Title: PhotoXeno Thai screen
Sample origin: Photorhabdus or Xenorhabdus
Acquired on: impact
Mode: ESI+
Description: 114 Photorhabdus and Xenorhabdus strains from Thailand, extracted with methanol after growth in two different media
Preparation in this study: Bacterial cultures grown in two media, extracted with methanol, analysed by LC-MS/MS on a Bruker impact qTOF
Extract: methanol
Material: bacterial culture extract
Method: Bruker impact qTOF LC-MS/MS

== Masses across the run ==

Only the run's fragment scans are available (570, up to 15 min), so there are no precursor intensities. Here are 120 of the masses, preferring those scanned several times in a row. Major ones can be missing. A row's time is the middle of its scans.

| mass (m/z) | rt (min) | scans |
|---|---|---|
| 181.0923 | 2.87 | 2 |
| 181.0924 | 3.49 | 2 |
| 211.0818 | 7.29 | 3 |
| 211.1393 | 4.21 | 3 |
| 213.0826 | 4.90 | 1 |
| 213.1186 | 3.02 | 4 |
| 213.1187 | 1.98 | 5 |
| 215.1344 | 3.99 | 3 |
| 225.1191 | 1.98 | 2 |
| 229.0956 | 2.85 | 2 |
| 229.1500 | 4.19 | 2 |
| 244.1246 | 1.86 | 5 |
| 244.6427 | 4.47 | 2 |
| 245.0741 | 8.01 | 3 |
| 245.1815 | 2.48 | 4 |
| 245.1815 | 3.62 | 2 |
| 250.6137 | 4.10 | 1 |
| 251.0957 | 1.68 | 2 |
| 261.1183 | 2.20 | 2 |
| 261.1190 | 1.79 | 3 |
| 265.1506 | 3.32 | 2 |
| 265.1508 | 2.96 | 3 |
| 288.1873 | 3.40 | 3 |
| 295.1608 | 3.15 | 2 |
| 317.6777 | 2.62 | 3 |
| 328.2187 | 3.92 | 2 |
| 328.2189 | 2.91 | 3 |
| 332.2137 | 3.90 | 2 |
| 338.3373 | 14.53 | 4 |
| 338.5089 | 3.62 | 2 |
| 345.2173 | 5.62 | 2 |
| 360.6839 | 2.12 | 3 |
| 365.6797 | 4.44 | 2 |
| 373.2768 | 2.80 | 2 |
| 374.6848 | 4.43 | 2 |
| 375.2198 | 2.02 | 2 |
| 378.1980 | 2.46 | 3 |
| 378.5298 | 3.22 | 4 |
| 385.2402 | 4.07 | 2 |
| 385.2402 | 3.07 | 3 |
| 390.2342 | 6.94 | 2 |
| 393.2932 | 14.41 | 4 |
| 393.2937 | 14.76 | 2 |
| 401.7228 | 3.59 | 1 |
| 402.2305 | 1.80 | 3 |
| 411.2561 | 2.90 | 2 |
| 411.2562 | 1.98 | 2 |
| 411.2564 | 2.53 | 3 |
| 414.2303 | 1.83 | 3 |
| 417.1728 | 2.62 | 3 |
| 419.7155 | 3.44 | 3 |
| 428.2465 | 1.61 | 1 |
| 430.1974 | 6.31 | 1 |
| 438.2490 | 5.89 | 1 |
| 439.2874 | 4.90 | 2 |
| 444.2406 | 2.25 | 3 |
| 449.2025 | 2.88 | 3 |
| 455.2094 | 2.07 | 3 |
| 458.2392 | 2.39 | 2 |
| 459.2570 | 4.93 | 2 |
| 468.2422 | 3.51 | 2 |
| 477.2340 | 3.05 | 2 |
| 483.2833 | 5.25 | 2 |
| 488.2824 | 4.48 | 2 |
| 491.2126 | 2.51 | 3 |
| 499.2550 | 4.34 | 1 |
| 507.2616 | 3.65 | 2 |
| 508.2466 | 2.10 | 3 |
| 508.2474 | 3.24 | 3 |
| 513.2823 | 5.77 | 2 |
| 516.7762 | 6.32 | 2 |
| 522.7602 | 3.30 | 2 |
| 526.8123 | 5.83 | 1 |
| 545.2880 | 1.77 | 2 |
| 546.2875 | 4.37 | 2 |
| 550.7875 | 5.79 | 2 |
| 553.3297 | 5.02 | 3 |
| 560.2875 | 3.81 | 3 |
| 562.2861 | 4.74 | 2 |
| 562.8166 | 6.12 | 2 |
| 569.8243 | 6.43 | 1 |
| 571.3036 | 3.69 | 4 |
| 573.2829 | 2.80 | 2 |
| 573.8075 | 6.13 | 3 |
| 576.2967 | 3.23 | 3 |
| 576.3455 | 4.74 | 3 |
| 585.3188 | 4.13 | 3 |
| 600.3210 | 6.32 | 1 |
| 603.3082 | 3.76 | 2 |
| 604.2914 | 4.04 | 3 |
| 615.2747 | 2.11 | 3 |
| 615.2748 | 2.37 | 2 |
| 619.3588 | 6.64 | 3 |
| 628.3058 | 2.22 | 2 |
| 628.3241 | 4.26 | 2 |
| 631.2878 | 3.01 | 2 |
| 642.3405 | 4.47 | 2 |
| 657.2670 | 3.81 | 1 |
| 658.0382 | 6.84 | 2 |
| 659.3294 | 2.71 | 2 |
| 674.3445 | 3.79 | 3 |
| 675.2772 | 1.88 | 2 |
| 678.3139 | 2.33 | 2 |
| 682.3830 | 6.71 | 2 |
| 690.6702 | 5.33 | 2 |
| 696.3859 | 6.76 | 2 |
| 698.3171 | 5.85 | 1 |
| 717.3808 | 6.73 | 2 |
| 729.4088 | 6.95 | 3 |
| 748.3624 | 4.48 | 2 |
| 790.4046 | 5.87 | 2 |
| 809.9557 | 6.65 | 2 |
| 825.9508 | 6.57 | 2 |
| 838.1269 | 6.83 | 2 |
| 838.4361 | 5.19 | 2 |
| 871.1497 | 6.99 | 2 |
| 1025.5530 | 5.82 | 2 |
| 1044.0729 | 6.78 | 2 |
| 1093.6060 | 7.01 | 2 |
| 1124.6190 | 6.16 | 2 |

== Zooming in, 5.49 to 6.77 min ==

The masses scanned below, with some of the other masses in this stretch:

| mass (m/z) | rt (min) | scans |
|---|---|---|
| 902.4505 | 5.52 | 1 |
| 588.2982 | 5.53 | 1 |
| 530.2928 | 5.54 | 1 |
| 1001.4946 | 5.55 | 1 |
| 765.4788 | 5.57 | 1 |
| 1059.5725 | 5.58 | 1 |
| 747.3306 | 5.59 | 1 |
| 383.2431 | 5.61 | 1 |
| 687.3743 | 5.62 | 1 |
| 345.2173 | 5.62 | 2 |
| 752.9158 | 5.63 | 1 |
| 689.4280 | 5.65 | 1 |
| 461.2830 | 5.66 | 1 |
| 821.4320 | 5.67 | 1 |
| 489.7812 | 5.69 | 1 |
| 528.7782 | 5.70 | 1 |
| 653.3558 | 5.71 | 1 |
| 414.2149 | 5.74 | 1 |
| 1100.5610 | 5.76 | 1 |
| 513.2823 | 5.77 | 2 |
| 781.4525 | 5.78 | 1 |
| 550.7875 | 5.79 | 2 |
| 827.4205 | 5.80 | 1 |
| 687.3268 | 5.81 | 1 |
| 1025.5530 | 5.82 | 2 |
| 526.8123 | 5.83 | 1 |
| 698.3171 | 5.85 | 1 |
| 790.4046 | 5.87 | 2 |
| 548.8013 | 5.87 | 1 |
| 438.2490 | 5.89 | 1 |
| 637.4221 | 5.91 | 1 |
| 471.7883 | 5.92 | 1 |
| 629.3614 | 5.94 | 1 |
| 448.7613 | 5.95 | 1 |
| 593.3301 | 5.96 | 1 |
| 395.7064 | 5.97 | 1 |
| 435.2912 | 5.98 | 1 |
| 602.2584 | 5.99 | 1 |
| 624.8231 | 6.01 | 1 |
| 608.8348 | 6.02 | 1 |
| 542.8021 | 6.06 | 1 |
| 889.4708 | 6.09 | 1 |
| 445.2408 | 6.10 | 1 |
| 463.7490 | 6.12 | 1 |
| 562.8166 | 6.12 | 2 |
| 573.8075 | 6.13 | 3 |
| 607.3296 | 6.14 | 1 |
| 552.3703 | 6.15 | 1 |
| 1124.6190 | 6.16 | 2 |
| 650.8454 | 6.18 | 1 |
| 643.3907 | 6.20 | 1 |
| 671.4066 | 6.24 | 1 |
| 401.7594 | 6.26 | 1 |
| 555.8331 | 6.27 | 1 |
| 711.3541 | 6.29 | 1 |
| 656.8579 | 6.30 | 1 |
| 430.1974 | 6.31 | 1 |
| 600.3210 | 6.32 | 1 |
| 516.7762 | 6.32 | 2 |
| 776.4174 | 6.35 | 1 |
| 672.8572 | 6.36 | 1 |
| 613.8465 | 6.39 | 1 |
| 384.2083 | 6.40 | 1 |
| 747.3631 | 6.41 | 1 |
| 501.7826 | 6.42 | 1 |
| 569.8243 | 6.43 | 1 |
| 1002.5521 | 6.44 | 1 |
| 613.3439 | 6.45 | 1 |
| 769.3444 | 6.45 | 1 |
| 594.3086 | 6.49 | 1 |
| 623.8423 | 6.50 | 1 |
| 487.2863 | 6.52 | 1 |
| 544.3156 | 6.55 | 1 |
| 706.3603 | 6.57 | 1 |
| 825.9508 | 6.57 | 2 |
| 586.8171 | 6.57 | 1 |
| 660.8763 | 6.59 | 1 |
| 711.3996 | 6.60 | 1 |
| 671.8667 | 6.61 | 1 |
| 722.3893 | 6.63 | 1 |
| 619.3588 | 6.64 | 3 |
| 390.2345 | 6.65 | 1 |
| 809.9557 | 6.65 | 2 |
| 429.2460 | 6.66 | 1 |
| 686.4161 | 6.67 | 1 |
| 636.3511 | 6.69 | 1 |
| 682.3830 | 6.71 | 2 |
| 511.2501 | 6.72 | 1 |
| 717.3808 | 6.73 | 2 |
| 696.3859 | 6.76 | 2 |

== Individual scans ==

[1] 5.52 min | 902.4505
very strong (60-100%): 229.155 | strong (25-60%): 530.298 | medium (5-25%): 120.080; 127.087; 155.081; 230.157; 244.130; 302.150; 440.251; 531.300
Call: Likely formula C42H63N9O13 ([M+H]+, ion C42H64N9O13+). Class: Peptidomimetics. A better scan would help confirm this.
Annotated peaks:
127.087 C6H11N2O+
155.081 C7H11N2O2+
Structure candidates for C42H63N9O13 [M+H]+, most likely first:
0.25 CCC(C)C(NC(=O)C1CCCN1C(=O)C(CC(N)=O)NC(=O)C1CCCN1C(=O)C(NC(=O)C(CC(=O)O)NC(=O)C(CO)NC(=O)C(N)Cc1ccccc1)C(C)CC)C(=O)O
0.75 none of these

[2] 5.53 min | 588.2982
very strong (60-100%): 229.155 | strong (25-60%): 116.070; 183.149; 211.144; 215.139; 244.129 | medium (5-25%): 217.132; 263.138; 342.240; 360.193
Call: Fragments with one fitting formula: 116.070 C5H10NO2+. No formula scored well. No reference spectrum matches.

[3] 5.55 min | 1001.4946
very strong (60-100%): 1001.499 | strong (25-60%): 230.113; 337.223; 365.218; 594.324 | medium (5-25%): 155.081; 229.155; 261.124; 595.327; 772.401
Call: [M+H]+ of C50H68N10O12; a weak lead is CCC(C)C(NC(=O)C1CCCN1C(=O)CNC(=O)C1CCCN1C(=O)C(Cc1ccccc1)NC(=O)C1CCCN1C(=O)C(N)Cc1ccc(O)cc1)C(=O)N1CCCC1C(=O)NC(CC(N)=O)C(=O)O or something close to it. Class: Carboxylic acids and derivatives.
Annotated peaks:
155.081 C7H11N2O2+
1001.499 C50H69N10O12+ precursor
Structure candidates for C50H68N10O12 [M+H]+, most likely first:
0.38 CCC(C)C(NC(=O)C1CCCN1C(=O)CNC(=O)C1CCCN1C(=O)C(Cc1ccccc1)NC(=O)C1CCCN1C(=O)C(N)Cc1ccc(O)cc1)C(=O)N1CCCC1C(=O)NC(CC(N)=O)C(=O)O
0.62 none of these

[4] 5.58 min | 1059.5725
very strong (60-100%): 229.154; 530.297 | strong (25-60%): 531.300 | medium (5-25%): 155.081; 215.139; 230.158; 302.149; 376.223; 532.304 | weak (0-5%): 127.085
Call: Composition C54H79N10O12+; not identified further.

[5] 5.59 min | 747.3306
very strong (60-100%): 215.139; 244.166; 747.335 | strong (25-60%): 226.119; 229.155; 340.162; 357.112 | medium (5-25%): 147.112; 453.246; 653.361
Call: No formula scored well. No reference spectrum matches.

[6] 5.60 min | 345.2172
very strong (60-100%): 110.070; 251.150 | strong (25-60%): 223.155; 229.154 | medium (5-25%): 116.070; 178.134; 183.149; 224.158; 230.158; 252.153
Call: Reads as magnesium adduct ion (MgC13H34N2O5Na+).

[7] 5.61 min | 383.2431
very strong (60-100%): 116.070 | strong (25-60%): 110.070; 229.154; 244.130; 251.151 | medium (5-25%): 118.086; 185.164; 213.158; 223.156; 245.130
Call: Fragments with one fitting formula: 118.086 C5H12NO2+, 116.070 C5H10NO2+. Ranked ion formulas (unconfirmed): C22H31N4O2+ 0.13. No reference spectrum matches.

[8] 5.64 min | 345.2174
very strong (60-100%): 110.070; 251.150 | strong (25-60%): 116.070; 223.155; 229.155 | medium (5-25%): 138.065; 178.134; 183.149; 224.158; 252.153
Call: Reads as magnesium adduct ion (MgC13H34N2O5Na+).

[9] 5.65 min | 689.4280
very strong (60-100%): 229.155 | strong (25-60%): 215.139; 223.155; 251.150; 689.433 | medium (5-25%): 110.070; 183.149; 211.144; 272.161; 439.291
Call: [M+H]+ of C34H56N8O7; a weak lead is CC(C)CC(N)C(=O)NC(Cc1cnc[nH]1)C(=O)NC(CC(C)C)C(=O)N1CCCC1C(=O)NC(CC(C)C)C(=O)N1CCCC1C(=O)O or something close to it.
Annotated peaks:
110.070 C5H8N3+
211.144 C11H19N2O2+
689.433 C34H57N8O7+ precursor

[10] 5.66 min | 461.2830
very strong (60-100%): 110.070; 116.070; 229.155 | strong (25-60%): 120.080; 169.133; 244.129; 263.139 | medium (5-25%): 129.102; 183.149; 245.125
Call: Fragments with one fitting formula: 116.070 C5H10NO2+. Ranked ion formulas (unconfirmed): C22H41N2O8+ 0.24. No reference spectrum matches.

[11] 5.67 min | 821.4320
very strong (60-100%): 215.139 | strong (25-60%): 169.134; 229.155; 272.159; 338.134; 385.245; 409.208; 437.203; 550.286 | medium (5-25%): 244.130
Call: Likely formula C38H60N8O12 ([M+H]+, ion C38H61N8O12+). A better scan would help confirm this.
Annotated peaks:
169.134 C9H17N2O+
Structure candidates for C38H60N8O12 [M+H]+, most likely first:
0.16 CC(C)CC(NC(=O)C(NC(=O)C1CCCN1C(=O)C(CCC(=O)O)NC(=O)C1CCC(=O)N1)C(C)C)C(=O)NCC(=O)N1CCCC1C(=O)NC(C(=O)O)C(C)C (in silico)
0.84 none of these

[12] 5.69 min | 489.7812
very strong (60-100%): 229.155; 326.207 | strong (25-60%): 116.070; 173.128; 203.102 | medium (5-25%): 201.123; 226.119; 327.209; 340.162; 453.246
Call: Fragments with one fitting formula: 116.070 C5H10NO2+. No formula scored well. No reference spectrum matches.

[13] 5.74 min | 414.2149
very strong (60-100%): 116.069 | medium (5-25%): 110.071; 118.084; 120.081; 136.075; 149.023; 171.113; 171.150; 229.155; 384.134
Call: Fragments with one fitting formula: 171.150 C9H19N2O+, 118.084 C5H12NO2+, 116.069 C5H10NO2+. No formula scored well. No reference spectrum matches.

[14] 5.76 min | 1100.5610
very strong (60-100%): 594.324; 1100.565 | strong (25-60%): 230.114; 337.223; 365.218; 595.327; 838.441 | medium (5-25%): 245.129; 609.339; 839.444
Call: Composition C55H78N11O13+; not identified further.

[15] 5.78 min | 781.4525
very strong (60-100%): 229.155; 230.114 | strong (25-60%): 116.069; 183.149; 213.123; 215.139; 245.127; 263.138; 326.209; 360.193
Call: Fragments with one fitting formula: 116.069 C5H10NO2+. No formula scored well. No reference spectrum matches.

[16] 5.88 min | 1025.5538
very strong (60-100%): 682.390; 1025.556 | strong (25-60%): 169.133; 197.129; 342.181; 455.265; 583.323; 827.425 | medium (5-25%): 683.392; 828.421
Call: Tentative composition C50H77N10O13+.
Annotated peaks:
169.133 C9H17N2O+
197.129 C10H17N2O2+
1025.556 C50H77N10O13+ precursor

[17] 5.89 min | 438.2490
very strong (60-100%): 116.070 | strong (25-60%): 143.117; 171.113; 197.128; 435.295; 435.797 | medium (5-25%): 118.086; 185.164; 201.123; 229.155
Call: Fragments with one fitting formula: 118.086 C5H12NO2+, 116.070 C5H10NO2+. No formula scored well. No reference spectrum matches.

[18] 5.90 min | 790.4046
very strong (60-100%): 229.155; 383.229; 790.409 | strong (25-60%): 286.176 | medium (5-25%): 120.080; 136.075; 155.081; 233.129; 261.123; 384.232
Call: Likely CCC(C)C(NC(=O)C1CCCN1C(=O)CNC(=O)C1CCCN1C(=O)C(Cc1ccccc1)NC(=O)C1CCCN1C(=O)C(N)Cc1ccc(O)cc1)C(=O)O or a close isomer (C41H55N7O9, [M+H]+).
Annotated peaks:
136.075 C8H10NO+
155.081 C7H11N2O2+
790.409 C41H56N7O9+ precursor

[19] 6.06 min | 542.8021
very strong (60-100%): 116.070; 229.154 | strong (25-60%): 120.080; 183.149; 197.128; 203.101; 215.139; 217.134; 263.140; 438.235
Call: Fragments with one fitting formula: 116.070 C5H10NO2+. No formula scored well. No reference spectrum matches.

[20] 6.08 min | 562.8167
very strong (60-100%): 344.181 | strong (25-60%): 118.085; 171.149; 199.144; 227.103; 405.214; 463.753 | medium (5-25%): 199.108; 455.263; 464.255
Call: Fragments with one fitting formula: 118.085 C5H12NO2+. No formula scored well. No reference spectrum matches.

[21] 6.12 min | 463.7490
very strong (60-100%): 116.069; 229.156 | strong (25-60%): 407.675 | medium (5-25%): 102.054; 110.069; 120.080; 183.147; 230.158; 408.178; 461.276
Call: Fragments with one fitting formula: 116.069 C5H10NO2+, 102.054 C4H8NO2+. No formula scored well. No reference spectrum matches.

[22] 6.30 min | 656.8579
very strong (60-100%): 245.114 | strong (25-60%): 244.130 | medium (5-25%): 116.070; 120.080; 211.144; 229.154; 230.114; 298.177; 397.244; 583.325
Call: Fragments with one fitting formula: 116.070 C5H10NO2+. No formula scored well. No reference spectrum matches.

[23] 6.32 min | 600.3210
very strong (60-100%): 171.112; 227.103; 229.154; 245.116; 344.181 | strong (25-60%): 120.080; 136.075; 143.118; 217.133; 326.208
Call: No formula scored well. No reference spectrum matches.

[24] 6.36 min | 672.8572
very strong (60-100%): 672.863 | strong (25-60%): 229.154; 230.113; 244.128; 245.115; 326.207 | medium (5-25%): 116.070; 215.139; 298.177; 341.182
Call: Fragments with one fitting formula: 116.070 C5H10NO2+. No formula scored well. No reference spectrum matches.

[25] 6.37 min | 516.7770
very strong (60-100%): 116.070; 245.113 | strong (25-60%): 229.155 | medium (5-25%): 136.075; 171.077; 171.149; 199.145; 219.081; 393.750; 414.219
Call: Fragments with one fitting formula: 116.070 C5H10NO2+. No formula scored well. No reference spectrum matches.

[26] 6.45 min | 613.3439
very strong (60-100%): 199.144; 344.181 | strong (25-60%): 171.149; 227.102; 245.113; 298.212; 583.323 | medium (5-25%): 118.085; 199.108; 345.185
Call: Fragments with one fitting formula: 118.085 C5H12NO2+. No formula scored well. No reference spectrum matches.

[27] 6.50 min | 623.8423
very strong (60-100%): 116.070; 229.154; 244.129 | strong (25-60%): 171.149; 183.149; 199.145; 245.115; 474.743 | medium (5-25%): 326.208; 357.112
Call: Fragments with one fitting formula: 116.070 C5H10NO2+. No formula scored well. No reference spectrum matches.

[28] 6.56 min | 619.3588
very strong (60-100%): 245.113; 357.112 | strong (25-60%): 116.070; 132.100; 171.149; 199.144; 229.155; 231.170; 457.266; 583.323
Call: Fragments with one fitting formula: 116.070 C5H10NO2+. No formula scored well. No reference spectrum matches.

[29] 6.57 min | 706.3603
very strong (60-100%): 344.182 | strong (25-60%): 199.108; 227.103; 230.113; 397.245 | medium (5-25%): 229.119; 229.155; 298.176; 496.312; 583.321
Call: No formula scored well. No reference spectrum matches.

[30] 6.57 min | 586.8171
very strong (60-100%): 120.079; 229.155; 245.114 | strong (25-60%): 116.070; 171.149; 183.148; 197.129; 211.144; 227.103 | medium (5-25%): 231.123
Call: Fragments with one fitting formula: 116.070 C5H10NO2+. No formula scored well. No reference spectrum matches.

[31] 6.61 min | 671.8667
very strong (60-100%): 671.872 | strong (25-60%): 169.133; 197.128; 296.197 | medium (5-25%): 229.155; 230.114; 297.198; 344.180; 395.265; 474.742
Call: No formula scored well. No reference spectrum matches.

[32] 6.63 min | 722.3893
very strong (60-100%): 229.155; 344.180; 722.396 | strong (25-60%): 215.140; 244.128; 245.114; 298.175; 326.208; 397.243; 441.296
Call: No formula scored well. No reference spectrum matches.

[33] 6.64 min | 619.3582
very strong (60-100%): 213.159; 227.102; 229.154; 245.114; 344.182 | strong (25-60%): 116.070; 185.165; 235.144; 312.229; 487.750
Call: Fragments with one fitting formula: 116.070 C5H10NO2+. No formula scored well. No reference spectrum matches.

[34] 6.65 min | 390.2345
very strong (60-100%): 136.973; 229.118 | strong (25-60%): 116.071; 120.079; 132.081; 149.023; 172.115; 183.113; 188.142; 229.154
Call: Tentative composition C21H32N3O4+. A better scan would help confirm this.
Annotated peaks:
116.071 C5H10NO2+
132.081 C9H10N+
149.023 C8H5O3+
183.113 C9H15N2O2+
188.142 C13H18N+

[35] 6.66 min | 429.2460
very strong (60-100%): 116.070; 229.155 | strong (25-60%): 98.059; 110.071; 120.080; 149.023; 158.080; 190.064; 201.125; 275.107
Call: Likely formula C23H32N4O4 ([M+H]+, ion C23H33N4O4+). A better scan would help confirm this.
Annotated peaks:
98.059 C5H8NO+
110.071 C5H8N3+
116.070 C5H10NO2+
149.023 C8H5O3+
158.080 C7H12NO3+
190.064 C14H8N+

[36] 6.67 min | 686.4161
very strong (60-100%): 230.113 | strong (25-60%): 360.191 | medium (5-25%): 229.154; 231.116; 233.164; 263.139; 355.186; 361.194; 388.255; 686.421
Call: No formula scored well. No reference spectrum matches.

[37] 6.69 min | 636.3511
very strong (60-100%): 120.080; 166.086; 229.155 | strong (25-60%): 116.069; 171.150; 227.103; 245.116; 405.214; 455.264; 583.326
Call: Fragments with one fitting formula: 116.069 C5H10NO2+. No formula scored well. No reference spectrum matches.

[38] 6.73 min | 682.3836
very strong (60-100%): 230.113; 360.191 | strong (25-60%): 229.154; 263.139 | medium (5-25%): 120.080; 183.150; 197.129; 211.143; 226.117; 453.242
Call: No formula scored well. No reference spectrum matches.

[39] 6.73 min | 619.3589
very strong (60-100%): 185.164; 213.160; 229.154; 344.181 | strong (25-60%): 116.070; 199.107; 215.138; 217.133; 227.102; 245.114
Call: Fragments with one fitting formula: 116.070 C5H10NO2+. No formula scored well. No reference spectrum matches.

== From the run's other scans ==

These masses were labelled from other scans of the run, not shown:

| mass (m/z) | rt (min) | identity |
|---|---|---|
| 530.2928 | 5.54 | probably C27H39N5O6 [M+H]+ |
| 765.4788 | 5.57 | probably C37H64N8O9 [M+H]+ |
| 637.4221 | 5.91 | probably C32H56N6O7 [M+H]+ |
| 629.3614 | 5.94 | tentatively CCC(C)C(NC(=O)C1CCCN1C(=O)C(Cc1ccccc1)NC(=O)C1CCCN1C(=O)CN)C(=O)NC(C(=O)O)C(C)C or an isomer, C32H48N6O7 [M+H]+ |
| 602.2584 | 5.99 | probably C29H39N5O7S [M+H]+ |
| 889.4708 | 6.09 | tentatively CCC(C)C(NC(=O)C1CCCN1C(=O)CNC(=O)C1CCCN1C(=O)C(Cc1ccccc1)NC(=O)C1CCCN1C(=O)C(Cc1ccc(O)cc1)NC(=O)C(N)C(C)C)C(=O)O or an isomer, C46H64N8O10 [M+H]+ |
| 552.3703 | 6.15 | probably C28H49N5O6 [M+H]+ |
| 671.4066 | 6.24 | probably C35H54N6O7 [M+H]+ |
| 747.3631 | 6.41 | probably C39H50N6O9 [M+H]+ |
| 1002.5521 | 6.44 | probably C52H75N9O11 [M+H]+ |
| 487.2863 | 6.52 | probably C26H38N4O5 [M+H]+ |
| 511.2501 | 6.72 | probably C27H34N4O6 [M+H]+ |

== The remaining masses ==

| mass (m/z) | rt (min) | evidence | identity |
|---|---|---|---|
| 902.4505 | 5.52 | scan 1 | probably C42H63N9O13 [M+H]+ |
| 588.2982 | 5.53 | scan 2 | not assigned |
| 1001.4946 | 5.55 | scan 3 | tentatively CCC(C)C(NC(=O)C1CCCN1C(=O)CNC(=O)C1CCCN1C(=O)C(Cc1ccccc1)NC(=O)C1CCCN1C(=O)C(N)Cc1ccc(O)cc1)C(=O)N1CCCC1C(=O)NC(CC(N)=O)C(=O)O or an isomer, C50H68N10O12 [M+H]+ |
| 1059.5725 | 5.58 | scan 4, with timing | probably [2M+H]+ of the molecule that gives 530.2928 (C27H39N5O6) |
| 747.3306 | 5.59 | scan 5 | not assigned |
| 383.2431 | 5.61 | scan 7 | not assigned |
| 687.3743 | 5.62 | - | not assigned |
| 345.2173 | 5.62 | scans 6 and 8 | probably a magnesium adduct ion |
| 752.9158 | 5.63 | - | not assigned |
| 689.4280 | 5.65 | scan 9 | tentatively CC(C)CC(N)C(=O)NC(Cc1cnc[nH]1)C(=O)NC(CC(C)C)C(=O)N1CCCC1C(=O)NC(CC(C)C)C(=O)N1CCCC1C(=O)O or an isomer, C34H56N8O7 [M+H]+ |
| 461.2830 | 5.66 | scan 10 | not assigned |
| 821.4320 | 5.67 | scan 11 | probably C38H60N8O12 [M+H]+ |
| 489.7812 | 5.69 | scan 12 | not assigned |
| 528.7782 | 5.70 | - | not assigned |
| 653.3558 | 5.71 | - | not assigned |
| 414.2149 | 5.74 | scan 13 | not assigned |
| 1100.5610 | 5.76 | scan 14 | C55H78N11O13+ |
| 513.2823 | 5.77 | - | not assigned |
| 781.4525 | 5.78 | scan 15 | not assigned |
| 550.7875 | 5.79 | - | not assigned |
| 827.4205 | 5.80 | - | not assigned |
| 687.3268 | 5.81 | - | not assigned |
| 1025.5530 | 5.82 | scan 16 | tentatively C50H77N10O13+ |
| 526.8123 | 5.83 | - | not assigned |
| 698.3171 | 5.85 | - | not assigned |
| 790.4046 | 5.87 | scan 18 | likely CCC(C)C(NC(=O)C1CCCN1C(=O)CNC(=O)C1CCCN1C(=O)C(Cc1ccccc1)NC(=O)C1CCCN1C(=O)C(N)Cc1ccc(O)cc1)C(=O)O or an isomer, C41H55N7O9 [M+H]+ |
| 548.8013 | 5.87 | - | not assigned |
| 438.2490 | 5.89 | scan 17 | not assigned |
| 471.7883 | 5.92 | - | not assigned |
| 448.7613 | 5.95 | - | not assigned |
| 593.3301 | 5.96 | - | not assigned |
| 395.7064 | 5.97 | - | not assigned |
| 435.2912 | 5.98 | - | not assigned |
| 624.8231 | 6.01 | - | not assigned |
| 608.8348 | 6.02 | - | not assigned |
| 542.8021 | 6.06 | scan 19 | not assigned |
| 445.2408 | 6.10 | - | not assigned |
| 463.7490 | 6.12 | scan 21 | not assigned |
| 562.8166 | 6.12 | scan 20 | not assigned |
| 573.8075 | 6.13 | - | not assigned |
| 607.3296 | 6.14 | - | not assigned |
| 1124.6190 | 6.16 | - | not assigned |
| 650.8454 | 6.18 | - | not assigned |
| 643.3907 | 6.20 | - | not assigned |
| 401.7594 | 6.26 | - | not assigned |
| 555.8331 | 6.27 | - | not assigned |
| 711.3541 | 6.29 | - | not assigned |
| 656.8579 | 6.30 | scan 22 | not assigned |
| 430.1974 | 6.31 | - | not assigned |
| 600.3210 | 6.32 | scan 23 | not assigned |
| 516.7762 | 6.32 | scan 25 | not assigned |
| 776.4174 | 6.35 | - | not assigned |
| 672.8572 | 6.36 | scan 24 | not assigned |
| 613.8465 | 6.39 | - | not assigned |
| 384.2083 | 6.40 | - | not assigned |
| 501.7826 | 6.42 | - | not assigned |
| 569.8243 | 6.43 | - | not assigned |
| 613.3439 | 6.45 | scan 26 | not assigned |
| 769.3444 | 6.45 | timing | probably [M+Na]+ of the molecule that gives 747.3631 (C39H50N6O9) |
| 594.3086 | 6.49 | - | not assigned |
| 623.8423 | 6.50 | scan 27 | not assigned |
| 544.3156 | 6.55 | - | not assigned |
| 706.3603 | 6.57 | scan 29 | not assigned |
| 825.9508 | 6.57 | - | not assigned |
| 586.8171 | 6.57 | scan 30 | not assigned |
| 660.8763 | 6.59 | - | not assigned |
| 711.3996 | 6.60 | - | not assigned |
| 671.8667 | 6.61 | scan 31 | not assigned |
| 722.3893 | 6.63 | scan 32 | not assigned |
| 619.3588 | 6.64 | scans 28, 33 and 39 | not assigned |
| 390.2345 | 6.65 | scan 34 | tentatively C21H32N3O4+ |
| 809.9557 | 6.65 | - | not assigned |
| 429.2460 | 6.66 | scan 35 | probably C23H32N4O4 [M+H]+ |
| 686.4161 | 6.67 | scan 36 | not assigned |
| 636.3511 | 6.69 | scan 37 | not assigned |
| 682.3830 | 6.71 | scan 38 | not assigned |
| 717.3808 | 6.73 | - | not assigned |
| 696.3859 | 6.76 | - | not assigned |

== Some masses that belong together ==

- At 5.54 min, 2 masses probably come from one molecule, C27H39N5O6: 530.2928 [M+H]+ and 1059.5725 [2M+H]+.
- At 6.41 min, 2 masses probably come from one molecule, C39H50N6O9: 747.3631 [M+H]+ and 769.3444 [M+Na]+.